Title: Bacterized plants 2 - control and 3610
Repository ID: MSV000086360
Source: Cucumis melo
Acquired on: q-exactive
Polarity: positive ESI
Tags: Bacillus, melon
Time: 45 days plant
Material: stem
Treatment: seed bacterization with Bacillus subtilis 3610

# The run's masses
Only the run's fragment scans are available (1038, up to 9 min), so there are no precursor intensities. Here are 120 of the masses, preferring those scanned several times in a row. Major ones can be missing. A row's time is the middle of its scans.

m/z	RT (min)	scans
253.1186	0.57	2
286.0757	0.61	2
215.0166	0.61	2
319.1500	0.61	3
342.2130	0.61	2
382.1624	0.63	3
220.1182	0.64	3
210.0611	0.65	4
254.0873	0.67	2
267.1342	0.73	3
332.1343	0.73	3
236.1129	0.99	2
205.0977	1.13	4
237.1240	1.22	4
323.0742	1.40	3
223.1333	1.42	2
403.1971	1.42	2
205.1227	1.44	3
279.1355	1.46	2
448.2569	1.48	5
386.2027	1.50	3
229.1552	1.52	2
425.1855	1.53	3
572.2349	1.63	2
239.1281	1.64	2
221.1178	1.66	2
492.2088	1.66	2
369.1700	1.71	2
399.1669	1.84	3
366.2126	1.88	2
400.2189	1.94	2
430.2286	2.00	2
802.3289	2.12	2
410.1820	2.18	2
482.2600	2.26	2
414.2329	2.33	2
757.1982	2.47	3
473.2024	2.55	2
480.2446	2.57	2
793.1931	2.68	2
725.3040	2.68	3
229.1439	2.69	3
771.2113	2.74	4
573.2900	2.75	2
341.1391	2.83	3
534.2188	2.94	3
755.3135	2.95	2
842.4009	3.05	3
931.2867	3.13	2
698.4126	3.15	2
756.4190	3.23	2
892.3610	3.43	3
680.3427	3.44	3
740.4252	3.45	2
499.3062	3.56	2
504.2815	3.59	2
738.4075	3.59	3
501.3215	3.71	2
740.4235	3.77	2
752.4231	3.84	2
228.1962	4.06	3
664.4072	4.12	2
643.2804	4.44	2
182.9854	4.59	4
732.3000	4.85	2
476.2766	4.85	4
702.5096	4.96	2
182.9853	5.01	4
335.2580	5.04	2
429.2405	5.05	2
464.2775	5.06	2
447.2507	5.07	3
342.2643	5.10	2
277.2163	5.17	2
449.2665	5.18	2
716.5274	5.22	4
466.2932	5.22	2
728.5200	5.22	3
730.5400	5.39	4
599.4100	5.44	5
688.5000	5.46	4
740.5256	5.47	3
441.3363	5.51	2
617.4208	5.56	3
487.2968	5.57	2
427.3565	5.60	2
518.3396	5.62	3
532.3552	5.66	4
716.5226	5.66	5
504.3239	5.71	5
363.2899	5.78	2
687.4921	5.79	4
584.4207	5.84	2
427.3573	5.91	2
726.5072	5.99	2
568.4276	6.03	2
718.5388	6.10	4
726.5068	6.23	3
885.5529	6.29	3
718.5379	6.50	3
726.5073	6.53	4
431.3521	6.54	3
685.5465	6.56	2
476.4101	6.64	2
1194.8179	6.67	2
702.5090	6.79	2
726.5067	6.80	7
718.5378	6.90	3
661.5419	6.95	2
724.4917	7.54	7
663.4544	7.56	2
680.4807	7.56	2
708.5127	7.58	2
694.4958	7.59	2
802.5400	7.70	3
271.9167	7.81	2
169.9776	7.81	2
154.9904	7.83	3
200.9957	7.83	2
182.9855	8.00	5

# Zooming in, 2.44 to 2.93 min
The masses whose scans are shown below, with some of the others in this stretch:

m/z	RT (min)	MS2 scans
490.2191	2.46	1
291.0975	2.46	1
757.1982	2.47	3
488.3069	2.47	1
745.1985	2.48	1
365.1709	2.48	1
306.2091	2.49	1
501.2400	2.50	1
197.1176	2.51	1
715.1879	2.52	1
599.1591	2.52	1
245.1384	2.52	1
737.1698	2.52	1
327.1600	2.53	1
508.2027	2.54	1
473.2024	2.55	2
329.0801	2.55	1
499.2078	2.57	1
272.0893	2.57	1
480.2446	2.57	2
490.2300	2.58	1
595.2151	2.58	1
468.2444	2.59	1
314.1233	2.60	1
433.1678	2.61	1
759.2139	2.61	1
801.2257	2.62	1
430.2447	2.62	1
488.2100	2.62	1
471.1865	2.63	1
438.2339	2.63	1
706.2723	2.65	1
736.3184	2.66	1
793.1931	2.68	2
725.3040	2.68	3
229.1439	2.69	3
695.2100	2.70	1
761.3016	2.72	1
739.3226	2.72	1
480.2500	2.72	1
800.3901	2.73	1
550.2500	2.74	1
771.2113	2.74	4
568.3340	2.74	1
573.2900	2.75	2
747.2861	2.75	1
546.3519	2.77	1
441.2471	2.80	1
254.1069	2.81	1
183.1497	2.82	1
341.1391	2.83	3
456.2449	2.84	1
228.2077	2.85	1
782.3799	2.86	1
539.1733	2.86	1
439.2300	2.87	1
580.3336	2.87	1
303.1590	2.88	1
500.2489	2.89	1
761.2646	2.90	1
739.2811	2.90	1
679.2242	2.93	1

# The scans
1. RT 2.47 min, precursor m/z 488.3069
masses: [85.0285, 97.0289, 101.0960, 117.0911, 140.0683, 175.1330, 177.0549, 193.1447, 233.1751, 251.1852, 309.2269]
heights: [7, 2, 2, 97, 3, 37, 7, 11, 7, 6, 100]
C21H46NO11+; most likely C21H42O11 as [M+NH4]+. No structure assigned.
Annotated peaks: 85.0285 C4H5O2+; 117.0911 C6H13O2+; 175.1330 C9H19O3+; 177.0549 C10H9O3+; 233.1751 C12H25O4+; 251.1852 C12H27O5+; 309.2269 C15H33O6+
Ranked candidates for C21H42O11 [M+NH4]+: CC(O)COC(C)COC(C)COC(C)COC(C)COC1OC(CO)C(O)C(O)C1O (in silico) 0.07; CC(CO)OCC(C)OCC(C)OCC(C)OCC(C)OC1OC(CO)C(O)C(O)C1O (in silico) 0.06; none of these 0.87

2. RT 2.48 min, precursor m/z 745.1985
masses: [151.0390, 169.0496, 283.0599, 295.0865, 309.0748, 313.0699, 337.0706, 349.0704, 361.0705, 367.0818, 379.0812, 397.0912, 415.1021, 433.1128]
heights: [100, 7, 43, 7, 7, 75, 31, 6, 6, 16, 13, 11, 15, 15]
C35H37O18+; most likely C35H36O18 as [M+H]+. No structure assigned. Class: Flavonoids.
Annotated peaks: 151.0390 C8H7O3+; 169.0496 C8H9O4+; 283.0599 C16H11O5+; 309.0748 C18H13O5+; 313.0699 C17H13O6+; 337.0706 C19H13O6+; 349.0704 C20H13O6+; 361.0705 C21H13O6+; 367.0818 C20H15O7+; 379.0812 C21H15O7+; 397.0912 C21H17O8+; 415.1021 C21H19O9+; 433.1128 C21H21O10+
Ranked candidates for C35H36O18 [M+H]+: COc1cc(C(=O)OCC2OC(OC3C(c4c(O)cc5oc(-c6ccc(O)cc6)cc(=O)c5c4O)OC(CO)C(O)C3O)C(O)C(O)C2O)ccc1O (in silico) 0.10; none of these 0.90

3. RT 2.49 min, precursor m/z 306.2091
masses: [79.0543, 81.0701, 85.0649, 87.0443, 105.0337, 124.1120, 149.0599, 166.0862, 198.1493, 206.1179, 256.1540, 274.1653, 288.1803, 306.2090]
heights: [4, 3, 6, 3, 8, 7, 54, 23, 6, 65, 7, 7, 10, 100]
Small ions: 85.0649 C5H9O+, 79.0543 C6H7+.

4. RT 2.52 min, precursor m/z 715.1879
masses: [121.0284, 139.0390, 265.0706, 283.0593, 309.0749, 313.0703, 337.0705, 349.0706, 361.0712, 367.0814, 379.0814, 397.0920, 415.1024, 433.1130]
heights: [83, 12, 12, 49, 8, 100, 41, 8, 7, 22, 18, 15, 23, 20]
C34H35O17+; most likely C34H34O17 as [M+H]+. No structure assigned. Class: Flavonoids.
Annotated peaks: 121.0284 C7H5O2+; 139.0390 C7H7O3+; 265.0706 C13H13O6+; 283.0593 C16H11O5+; 309.0749 C18H13O5+; 313.0703 C17H13O6+; 337.0705 C19H13O6+; 349.0706 C20H13O6+; 361.0712 C21H13O6+; 367.0814 C20H15O7+; 379.0814 C21H15O7+; 397.0920 C21H17O8+; 415.1024 C21H19O9+; 433.1130 C21H21O10+
Ranked candidates for C34H34O17 [M+H]+: O=C(OCC1OC(OC2C(c3c(O)cc4oc(-c5ccc(O)cc5)cc(=O)c4c3O)OC(CO)C(O)C2O)C(O)C(O)C1O)c1ccc(O)cc1 (in silico) 0.15; O=C(OCC1OC(Oc2cc3oc(-c4ccc(O)cc4)cc(=O)c3c(O)c2C2OC(CO)C(O)C(O)C2O)C(O)C(O)C1O)c1ccc(O)cc1 (in silico) 0.06; none of these 0.79

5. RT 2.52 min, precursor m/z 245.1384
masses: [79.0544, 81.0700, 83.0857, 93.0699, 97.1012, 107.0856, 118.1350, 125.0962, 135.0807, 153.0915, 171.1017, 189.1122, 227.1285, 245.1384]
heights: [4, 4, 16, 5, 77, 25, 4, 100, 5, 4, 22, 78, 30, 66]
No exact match. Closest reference: Diethyl 2-methyl-3-oxosuccinate, CCOC(=O)C(=O)C(C)C(=O)OCC ([M+H]+ 203.0914), shifted by +42.0470 (+C3H6). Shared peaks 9, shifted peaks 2. Likely C12H20O5, observed as [M+H]+. The formula is firmer than the structure.
Annotated peaks: 79.0544 C6H7+; 81.0700 C6H9+; 83.0857 C6H11+; 93.0699 C7H9+; 97.1012 C7H13+; 107.0856 C8H11+; 125.0962 C8H13O+; 135.0807 C9H11O+; 153.0915 C9H13O2+ (C3H8O3 lost); 171.1017 C9H15O3+ (C3H6O2 lost); 189.1122 C9H17O4+ (C3H4O lost); 245.1384 C12H21O5+ (precursor)

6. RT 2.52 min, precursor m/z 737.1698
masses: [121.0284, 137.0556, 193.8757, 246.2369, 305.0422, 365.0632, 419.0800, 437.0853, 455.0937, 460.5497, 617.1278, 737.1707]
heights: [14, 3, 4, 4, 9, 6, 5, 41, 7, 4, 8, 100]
Appears at about the same time as scan 4, and together they fit one molecule, C34H34O17, as [M+H]+ there and [M+Na]+ here. The ion is then C34H34NaO17+.
Annotated peaks: 121.0284 C7H5O2+; 305.0422 C16H10NaO5+; 365.0632 C18H14NaO7+; 419.0800 C14H20NaO13+; 455.0937 C21H20NaO10+; 737.1707 C34H34NaO17+ (precursor)
Ranked candidates for C34H34O17 [M+Na]+: O=C(OCC1OC(OC2C(c3c(O)cc(O)c4c(=O)cc(-c5ccc(O)cc5)oc34)OC(CO)C(O)C2O)C(O)C(O)C1O)c1ccc(O)cc1 (in silico) 0.08; O=C(OCC1OC(OC2C(c3c(O)cc4oc(-c5ccc(O)cc5)cc(=O)c4c3O)OC(CO)C(O)C2O)C(O)C(O)C1O)c1ccc(O)cc1 (in silico) 0.06; none of these 0.86

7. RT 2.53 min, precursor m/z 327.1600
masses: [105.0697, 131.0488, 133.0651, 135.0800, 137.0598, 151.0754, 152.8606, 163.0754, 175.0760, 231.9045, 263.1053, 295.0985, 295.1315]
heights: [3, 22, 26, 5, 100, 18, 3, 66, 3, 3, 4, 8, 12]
Ion formula C20H23O4+; adduct and structure open.
Annotated peaks: 131.0488 C9H7O+; 133.0651 C9H9O+; 135.0800 C9H11O+; 137.0598 C8H9O2+; 151.0754 C9H11O2+; 163.0754 C10H11O2+

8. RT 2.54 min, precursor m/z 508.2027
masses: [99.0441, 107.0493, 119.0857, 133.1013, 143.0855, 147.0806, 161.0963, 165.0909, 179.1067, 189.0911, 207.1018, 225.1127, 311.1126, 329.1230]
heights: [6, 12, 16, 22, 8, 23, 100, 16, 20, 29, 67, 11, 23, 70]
C21H34NO13+; most likely C21H30O13 as [M+NH4]+. No structure assigned.
Annotated peaks: 99.0441 C5H7O2+; 107.0493 C7H7O+; 119.0857 C9H11+; 133.1013 C10H13+; 143.0855 C11H11+; 147.0806 C10H11O+; 161.0963 C11H13O+; 165.0909 C10H13O2+; 179.1067 C11H15O2+; 189.0911 C12H13O2+; 207.1018 C12H15O3+; 225.1127 C12H17O4+; 311.1126 C15H19O7+; 329.1230 C15H21O8+

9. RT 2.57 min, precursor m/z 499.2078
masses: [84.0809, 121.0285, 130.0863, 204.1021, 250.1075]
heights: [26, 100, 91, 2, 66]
Ion formula C26H31N2O8+; adduct and structure open.
Annotated peaks: 84.0809 C5H10N+; 121.0285 C7H5O2+; 130.0863 C6H12NO2+; 250.1075 C13H16NO4+

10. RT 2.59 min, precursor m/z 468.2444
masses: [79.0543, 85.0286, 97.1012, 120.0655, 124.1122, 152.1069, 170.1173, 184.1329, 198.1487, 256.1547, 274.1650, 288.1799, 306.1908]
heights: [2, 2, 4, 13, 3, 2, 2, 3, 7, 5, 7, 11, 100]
Ion formula C20H38NO11+; adduct and structure open. Class: Fatty Acyls.
Annotated peaks: 97.1012 C7H13+; 120.0655 C4H10NO3+; 198.1487 C11H20NO2+; 256.1547 C13H22NO4+; 274.1650 C13H24NO5+; 288.1799 C14H26NO5+; 306.1908 C14H28NO6+

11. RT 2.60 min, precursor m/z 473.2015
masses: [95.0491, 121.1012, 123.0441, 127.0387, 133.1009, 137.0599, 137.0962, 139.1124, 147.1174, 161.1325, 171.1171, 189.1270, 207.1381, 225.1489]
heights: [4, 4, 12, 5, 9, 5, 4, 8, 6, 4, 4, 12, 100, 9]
Ion formula C22H33O11+; adduct and structure open.
Annotated peaks: 123.0441 C7H7O2+; 127.0387 C6H7O3+; 133.1009 C10H13+; 137.0599 C8H9O2+; 137.0962 C9H13O+; 139.1124 C9H15O+; 147.1174 C11H15+; 161.1325 C12H17+; 171.1171 C13H15+; 189.1270 C13H17O+; 207.1381 C13H19O2+; 225.1489 C13H21O3+

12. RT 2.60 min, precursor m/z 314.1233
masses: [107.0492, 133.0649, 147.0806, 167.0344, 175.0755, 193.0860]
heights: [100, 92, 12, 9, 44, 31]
C14H20NO7+; most likely C14H16O7 as [M+NH4]+. No structure assigned.
Annotated peaks: 107.0492 C7H7O+; 133.0649 C9H9O+; 147.0806 C10H11O+; 167.0344 C8H7O4+; 175.0755 C11H11O2+; 193.0860 C11H13O3+
Ranked candidates for C14H16O7 [M+NH4]+: O=C(O)CC(=O)OC(CCc1ccc(O)cc1)CC(=O)O (in silico) 0.21; none of these 0.79

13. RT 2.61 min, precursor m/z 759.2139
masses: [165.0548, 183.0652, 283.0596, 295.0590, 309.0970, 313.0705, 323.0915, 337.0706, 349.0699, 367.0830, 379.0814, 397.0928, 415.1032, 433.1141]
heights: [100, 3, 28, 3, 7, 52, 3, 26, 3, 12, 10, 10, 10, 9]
C36H39O18+; most likely C36H38O18 as [M+H]+. No structure assigned. Class: Tannins.
Annotated peaks: 165.0548 C9H9O3+; 283.0596 C16H11O5+; 309.0970 C15H17O7+; 313.0705 C17H13O6+; 337.0706 C19H13O6+; 367.0830 C20H15O7+; 379.0814 C21H15O7+; 397.0928 C21H17O8+; 415.1032 C21H19O9+; 433.1141 C21H21O10+

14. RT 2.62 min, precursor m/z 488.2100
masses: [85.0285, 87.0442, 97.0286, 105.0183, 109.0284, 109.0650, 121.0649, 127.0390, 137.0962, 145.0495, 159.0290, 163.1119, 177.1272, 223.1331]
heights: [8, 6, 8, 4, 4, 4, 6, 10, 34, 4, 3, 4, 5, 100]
Tentative formulas, best first: C26H34NO6S+ 0.61; C20H35NNaO11+ 0.18. Assuming C26H34NO6S+: fragment formulas: 223.1331 C13H19O3+, 177.1272 C12H17O+, 145.0495 C6H9O4+, 137.0962 C9H13O+, 127.0390 C6H7O3+, 121.0649 C8H9O+, 109.0650 C7H9O+, 97.0286 C5H5O2+, 87.0442 C4H7O2+, 85.0285 C4H5O2+.

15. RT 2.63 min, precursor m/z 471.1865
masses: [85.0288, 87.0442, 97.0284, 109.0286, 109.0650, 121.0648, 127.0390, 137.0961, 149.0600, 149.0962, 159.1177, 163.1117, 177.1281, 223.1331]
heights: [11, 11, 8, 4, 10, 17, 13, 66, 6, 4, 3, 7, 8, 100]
Tentative composition C22H31O11+.
Annotated peaks: 85.0288 C4H5O2+; 87.0442 C4H7O2+; 97.0284 C5H5O2+; 109.0650 C7H9O+; 121.0648 C8H9O+; 127.0390 C6H7O3+; 137.0961 C9H13O+; 149.0600 C9H9O2+; 163.1117 C11H15O+; 177.1281 C12H17O+; 223.1331 C13H19O3+

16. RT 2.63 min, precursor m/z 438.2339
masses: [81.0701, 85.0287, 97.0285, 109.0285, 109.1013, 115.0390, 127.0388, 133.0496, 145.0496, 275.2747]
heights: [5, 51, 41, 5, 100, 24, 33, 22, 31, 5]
C19H36NO10+; most likely C19H32O10 as [M+NH4]+. No structure assigned.
Annotated peaks: 81.0701 C6H9+; 85.0287 C4H5O2+; 97.0285 C5H5O2+; 109.0285 C6H5O2+; 109.1013 C8H13+; 115.0390 C5H7O3+; 127.0388 C6H7O3+; 133.0496 C5H9O4+; 145.0496 C6H9O4+

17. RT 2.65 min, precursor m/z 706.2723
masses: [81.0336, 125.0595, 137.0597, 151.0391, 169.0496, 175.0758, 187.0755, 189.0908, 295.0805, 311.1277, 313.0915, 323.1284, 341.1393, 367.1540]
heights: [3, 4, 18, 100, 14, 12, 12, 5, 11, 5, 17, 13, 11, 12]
C34H44NO15+; most likely C34H40O15 as [M+NH4]+. No structure assigned. Class: Lignan glycosides.
Annotated peaks: 137.0597 C8H9O2+; 151.0391 C8H7O3+; 169.0496 C8H9O4+; 175.0758 C11H11O2+; 187.0755 C12H11O2+; 189.0908 C12H13O2+; 295.0805 C14H15O7+; 311.1277 C19H19O4+; 313.0915 C14H17O8+; 323.1284 C20H19O4+; 341.1393 C20H21O5+; 367.1540 C22H23O5+
Ranked candidates for C34H40O15 [M+NH4]+: COc1cc(C(=O)OCC2OC(Oc3ccc(C4OCC(C(O)c5ccc(O)c(OC)c5)C4CO)cc3OC)C(O)C(O)C2O)ccc1O (in silico) 0.09; COc1cc(C(=O)OCC2OC(Oc3ccc(C(O)C4COC(c5ccc(O)c(OC)c5)C4CO)cc3OC)C(O)C(O)C2O)ccc1O (in silico) 0.07; none of these 0.84

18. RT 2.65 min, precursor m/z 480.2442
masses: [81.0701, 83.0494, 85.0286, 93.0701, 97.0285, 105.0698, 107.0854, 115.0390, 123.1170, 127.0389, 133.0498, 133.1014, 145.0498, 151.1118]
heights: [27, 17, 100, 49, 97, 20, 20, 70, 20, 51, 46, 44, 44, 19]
C21H38NO11+; most likely C21H34O11 as [M+NH4]+. No structure assigned. This scan alone may not settle the call.
Annotated peaks: 81.0701 C6H9+; 83.0494 C5H7O+; 85.0286 C4H5O2+; 93.0701 C7H9+; 97.0285 C5H5O2+; 105.0698 C8H9+; 107.0854 C8H11+; 115.0390 C5H7O3+; 123.1170 C9H15+; 127.0389 C6H7O3+; 133.0498 C5H9O4+; 133.1014 C10H13+; 145.0498 C6H9O4+; 151.1118 C10H15O+

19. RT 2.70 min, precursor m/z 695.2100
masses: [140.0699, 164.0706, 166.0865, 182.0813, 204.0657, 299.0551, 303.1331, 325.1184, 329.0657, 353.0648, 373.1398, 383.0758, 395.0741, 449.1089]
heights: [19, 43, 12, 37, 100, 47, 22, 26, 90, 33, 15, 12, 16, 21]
Not annotated.

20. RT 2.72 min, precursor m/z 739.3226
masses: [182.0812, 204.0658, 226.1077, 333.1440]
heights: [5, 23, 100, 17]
Tentative formulas, best first: C42H47N2O10+ 0.08.

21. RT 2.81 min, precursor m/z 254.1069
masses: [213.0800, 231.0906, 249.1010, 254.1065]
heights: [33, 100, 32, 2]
Likely metal adduct ion.

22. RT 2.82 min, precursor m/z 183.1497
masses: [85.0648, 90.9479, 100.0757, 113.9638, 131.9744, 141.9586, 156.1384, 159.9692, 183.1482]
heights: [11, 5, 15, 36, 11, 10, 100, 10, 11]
C10H19N2O+; most likely C10H18N2O as [M+H]+. No structure assigned.
Annotated peaks: 85.0648 C5H9O+ (C5H10N2 lost); 100.0757 C5H10NO+ (C5H9N lost); 156.1384 C9H18NO+ (HCN lost); 183.1482 C10H19N2O+ (precursor)

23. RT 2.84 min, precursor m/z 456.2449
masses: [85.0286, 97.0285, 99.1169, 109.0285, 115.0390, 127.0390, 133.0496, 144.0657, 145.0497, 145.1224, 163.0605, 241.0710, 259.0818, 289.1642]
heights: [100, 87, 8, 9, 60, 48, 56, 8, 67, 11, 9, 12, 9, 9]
C19H38NO11+; most likely C19H34O11 as [M+NH4]+. No structure assigned.
Annotated peaks: 85.0286 C4H5O2+; 97.0285 C5H5O2+; 99.1169 C7H15+; 109.0285 C6H5O2+; 115.0390 C5H7O3+; 127.0390 C6H7O3+; 133.0496 C5H9O4+; 145.0497 C6H9O4+; 145.1224 C8H17O2+; 163.0605 C6H11O5+; 241.0710 C11H13O6+; 289.1642 C14H25O6+

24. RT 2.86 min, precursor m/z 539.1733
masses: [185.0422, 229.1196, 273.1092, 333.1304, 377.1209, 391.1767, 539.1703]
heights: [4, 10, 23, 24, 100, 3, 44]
C23H32NaO13+; most likely C23H32O13 as [M+Na]+. No structure assigned.
Annotated peaks: 185.0422 C6H10NaO5+; 229.1196 C13H18NaO2+; 273.1092 C14H18NaO4+; 333.1304 C16H22NaO6+; 377.1209 C17H22NaO8+; 539.1703 C23H32NaO13+ (precursor)

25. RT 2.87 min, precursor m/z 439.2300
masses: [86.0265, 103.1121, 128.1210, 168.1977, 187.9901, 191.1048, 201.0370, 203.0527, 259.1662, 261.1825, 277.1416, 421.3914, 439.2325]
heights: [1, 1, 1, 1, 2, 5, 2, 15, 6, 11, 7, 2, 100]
C21H36NaO8+; most likely C21H36O8 as [M+Na]+. No structure assigned. Class: Prenol lipids.
Annotated peaks: 103.1121 C6H15O+; 191.1048 C10H16NaO2+; 201.0370 C6H10NaO6+; 203.0527 C6H12NaO6+; 259.1662 C15H24NaO2+; 261.1825 C15H26NaO2+; 277.1416 C14H22NaO4+; 439.2325 C21H36NaO8+ (precursor)

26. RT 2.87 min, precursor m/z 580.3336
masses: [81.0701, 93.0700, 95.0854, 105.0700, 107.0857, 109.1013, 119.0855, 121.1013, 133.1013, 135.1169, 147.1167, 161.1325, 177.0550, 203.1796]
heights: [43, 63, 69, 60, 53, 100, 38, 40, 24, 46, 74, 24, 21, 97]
C27H50NO12+; most likely C27H46O12 as [M+NH4]+. No structure assigned. Class: Prenol lipids.
Annotated peaks: 81.0701 C6H9+; 93.0700 C7H9+; 95.0854 C7H11+; 105.0700 C8H9+; 107.0857 C8H11+; 109.1013 C8H13+; 119.0855 C9H11+; 121.1013 C9H13+; 133.1013 C10H13+; 135.1169 C10H15+; 147.1167 C11H15+; 161.1325 C12H17+; 177.0550 C10H9O3+; 203.1796 C15H23+

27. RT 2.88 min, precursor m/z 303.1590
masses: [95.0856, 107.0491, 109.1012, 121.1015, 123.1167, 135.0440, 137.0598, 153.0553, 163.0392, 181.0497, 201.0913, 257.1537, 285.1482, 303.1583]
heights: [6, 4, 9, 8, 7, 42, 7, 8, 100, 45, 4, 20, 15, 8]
Ion formula C18H23O4+; adduct and structure open.
Annotated peaks: 95.0856 C7H11+; 109.1012 C8H13+; 121.1015 C9H13+; 123.1167 C9H15+; 135.0440 C8H7O2+; 137.0598 C8H9O2+; 153.0553 C8H9O3+; 163.0392 C9H7O3+; 181.0497 C9H9O4+; 201.0913 C13H13O2+; 257.1537 C17H21O2+ (CH2O2 lost); 285.1482 C18H21O3+ (H2O lost); 303.1583 C18H23O4+ (precursor)

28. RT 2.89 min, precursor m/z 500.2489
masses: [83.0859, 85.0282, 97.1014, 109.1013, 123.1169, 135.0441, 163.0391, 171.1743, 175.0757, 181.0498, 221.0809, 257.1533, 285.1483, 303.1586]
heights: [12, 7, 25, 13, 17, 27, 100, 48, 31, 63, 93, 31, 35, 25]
C24H38NO10+; most likely C24H34O10 as [M+NH4]+. No structure assigned.
Annotated peaks: 83.0859 C6H11+; 85.0282 C4H5O2+; 97.1014 C7H13+; 109.1013 C8H13+; 123.1169 C9H15+; 135.0441 C8H7O2+; 163.0391 C9H7O3+; 171.1743 C11H23O+; 175.0757 C11H11O2+; 181.0498 C9H9O4+; 221.0809 C12H13O4+; 257.1533 C17H21O2+; 303.1586 C18H23O4+

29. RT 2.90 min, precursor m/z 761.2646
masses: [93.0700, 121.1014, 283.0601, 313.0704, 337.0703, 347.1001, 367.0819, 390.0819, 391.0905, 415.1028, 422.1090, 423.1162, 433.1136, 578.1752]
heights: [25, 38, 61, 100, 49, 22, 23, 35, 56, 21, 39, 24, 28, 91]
C37H45O17+; most likely C37H44O17 as [M+H]+. No structure assigned. Class: Flavonoids. This scan alone may not settle the call.
Annotated peaks: 93.0700 C7H9+; 121.1014 C9H13+; 283.0601 C16H11O5+; 313.0704 C17H13O6+; 337.0703 C19H13O6+; 367.0819 C20H15O7+; 415.1028 C21H19O9+; 433.1136 C21H21O10+

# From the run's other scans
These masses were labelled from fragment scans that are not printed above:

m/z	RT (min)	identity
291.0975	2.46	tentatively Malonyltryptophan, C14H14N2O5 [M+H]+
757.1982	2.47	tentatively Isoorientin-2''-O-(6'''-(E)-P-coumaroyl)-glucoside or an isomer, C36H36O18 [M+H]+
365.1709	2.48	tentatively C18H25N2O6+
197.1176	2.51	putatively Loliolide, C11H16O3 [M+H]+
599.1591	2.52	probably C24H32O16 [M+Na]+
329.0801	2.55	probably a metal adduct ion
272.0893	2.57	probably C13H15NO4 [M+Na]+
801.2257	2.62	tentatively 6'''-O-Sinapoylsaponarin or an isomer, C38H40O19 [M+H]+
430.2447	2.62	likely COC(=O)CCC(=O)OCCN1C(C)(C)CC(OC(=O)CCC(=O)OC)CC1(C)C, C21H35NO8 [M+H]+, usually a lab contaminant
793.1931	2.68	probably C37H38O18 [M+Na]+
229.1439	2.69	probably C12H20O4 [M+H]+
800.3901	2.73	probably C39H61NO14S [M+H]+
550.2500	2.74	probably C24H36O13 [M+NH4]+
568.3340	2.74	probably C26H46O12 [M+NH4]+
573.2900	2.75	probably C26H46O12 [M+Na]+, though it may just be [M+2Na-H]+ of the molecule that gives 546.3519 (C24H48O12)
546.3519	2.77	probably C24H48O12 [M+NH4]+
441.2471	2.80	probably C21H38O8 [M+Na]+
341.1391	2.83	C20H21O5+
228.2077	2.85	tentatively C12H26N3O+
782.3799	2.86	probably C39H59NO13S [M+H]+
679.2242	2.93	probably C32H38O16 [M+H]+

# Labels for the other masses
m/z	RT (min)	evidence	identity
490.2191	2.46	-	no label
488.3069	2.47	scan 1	probably C21H42O11 [M+NH4]+
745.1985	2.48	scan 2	probably C35H36O18 [M+H]+
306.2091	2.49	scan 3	no label
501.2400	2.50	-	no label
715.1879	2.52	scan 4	probably C34H34O17 [M+H]+
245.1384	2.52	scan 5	probably C12H20O5 [M+H]+
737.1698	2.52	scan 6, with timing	probably [M+Na]+ of the molecule that gives 715.1879 (C34H34O17)
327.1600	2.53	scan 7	C20H23O4+
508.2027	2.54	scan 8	probably C21H30O13 [M+NH4]+
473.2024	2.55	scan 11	C22H33O11+
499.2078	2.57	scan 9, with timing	probably [2M+H]+ of the molecule that gives 272.0893 (C13H15NO4)
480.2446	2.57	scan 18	probably C21H34O11 [M+NH4]+
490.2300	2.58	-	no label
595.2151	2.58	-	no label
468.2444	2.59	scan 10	C20H38NO11+
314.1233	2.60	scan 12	probably C14H16O7 [M+NH4]+
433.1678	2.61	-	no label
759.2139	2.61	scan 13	probably C36H38O18 [M+H]+
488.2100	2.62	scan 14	no label
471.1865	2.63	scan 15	tentatively C22H31O11+
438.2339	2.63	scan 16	probably C19H32O10 [M+NH4]+
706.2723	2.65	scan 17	probably C34H40O15 [M+NH4]+
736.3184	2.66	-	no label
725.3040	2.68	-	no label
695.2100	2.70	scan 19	no label
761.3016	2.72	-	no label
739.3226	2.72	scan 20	no label
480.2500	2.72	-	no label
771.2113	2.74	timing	probably [M+H]+ of the molecule that gives 793.1931 (C37H38O18)
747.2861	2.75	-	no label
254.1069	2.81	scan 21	probably a metal adduct ion
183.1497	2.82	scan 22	probably C10H18N2O [M+H]+
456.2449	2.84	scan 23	probably C19H34O11 [M+NH4]+
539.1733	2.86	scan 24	probably C23H32O13 [M+Na]+
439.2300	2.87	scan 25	probably C21H36O8 [M+Na]+
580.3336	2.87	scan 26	probably C27H46O12 [M+NH4]+
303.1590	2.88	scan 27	C18H23O4+
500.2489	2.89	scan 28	probably C24H34O10 [M+NH4]+
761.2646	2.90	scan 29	probably C37H44O17 [M+H]+
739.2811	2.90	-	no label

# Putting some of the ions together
- At 2.52 min, 2 masses probably come from one molecule, C34H34O17: 715.1879 [M+H]+ and 737.1698 [M+Na]+.
- At 2.57 min, 2 masses probably come from one molecule, C13H15NO4: 272.0893 [M+Na]+ and 499.2078 [2M+H]+.
- At 2.68 min, 2 masses probably come from one molecule, C37H38O18: 793.1931 [M+Na]+ and 771.2113 [M+H]+.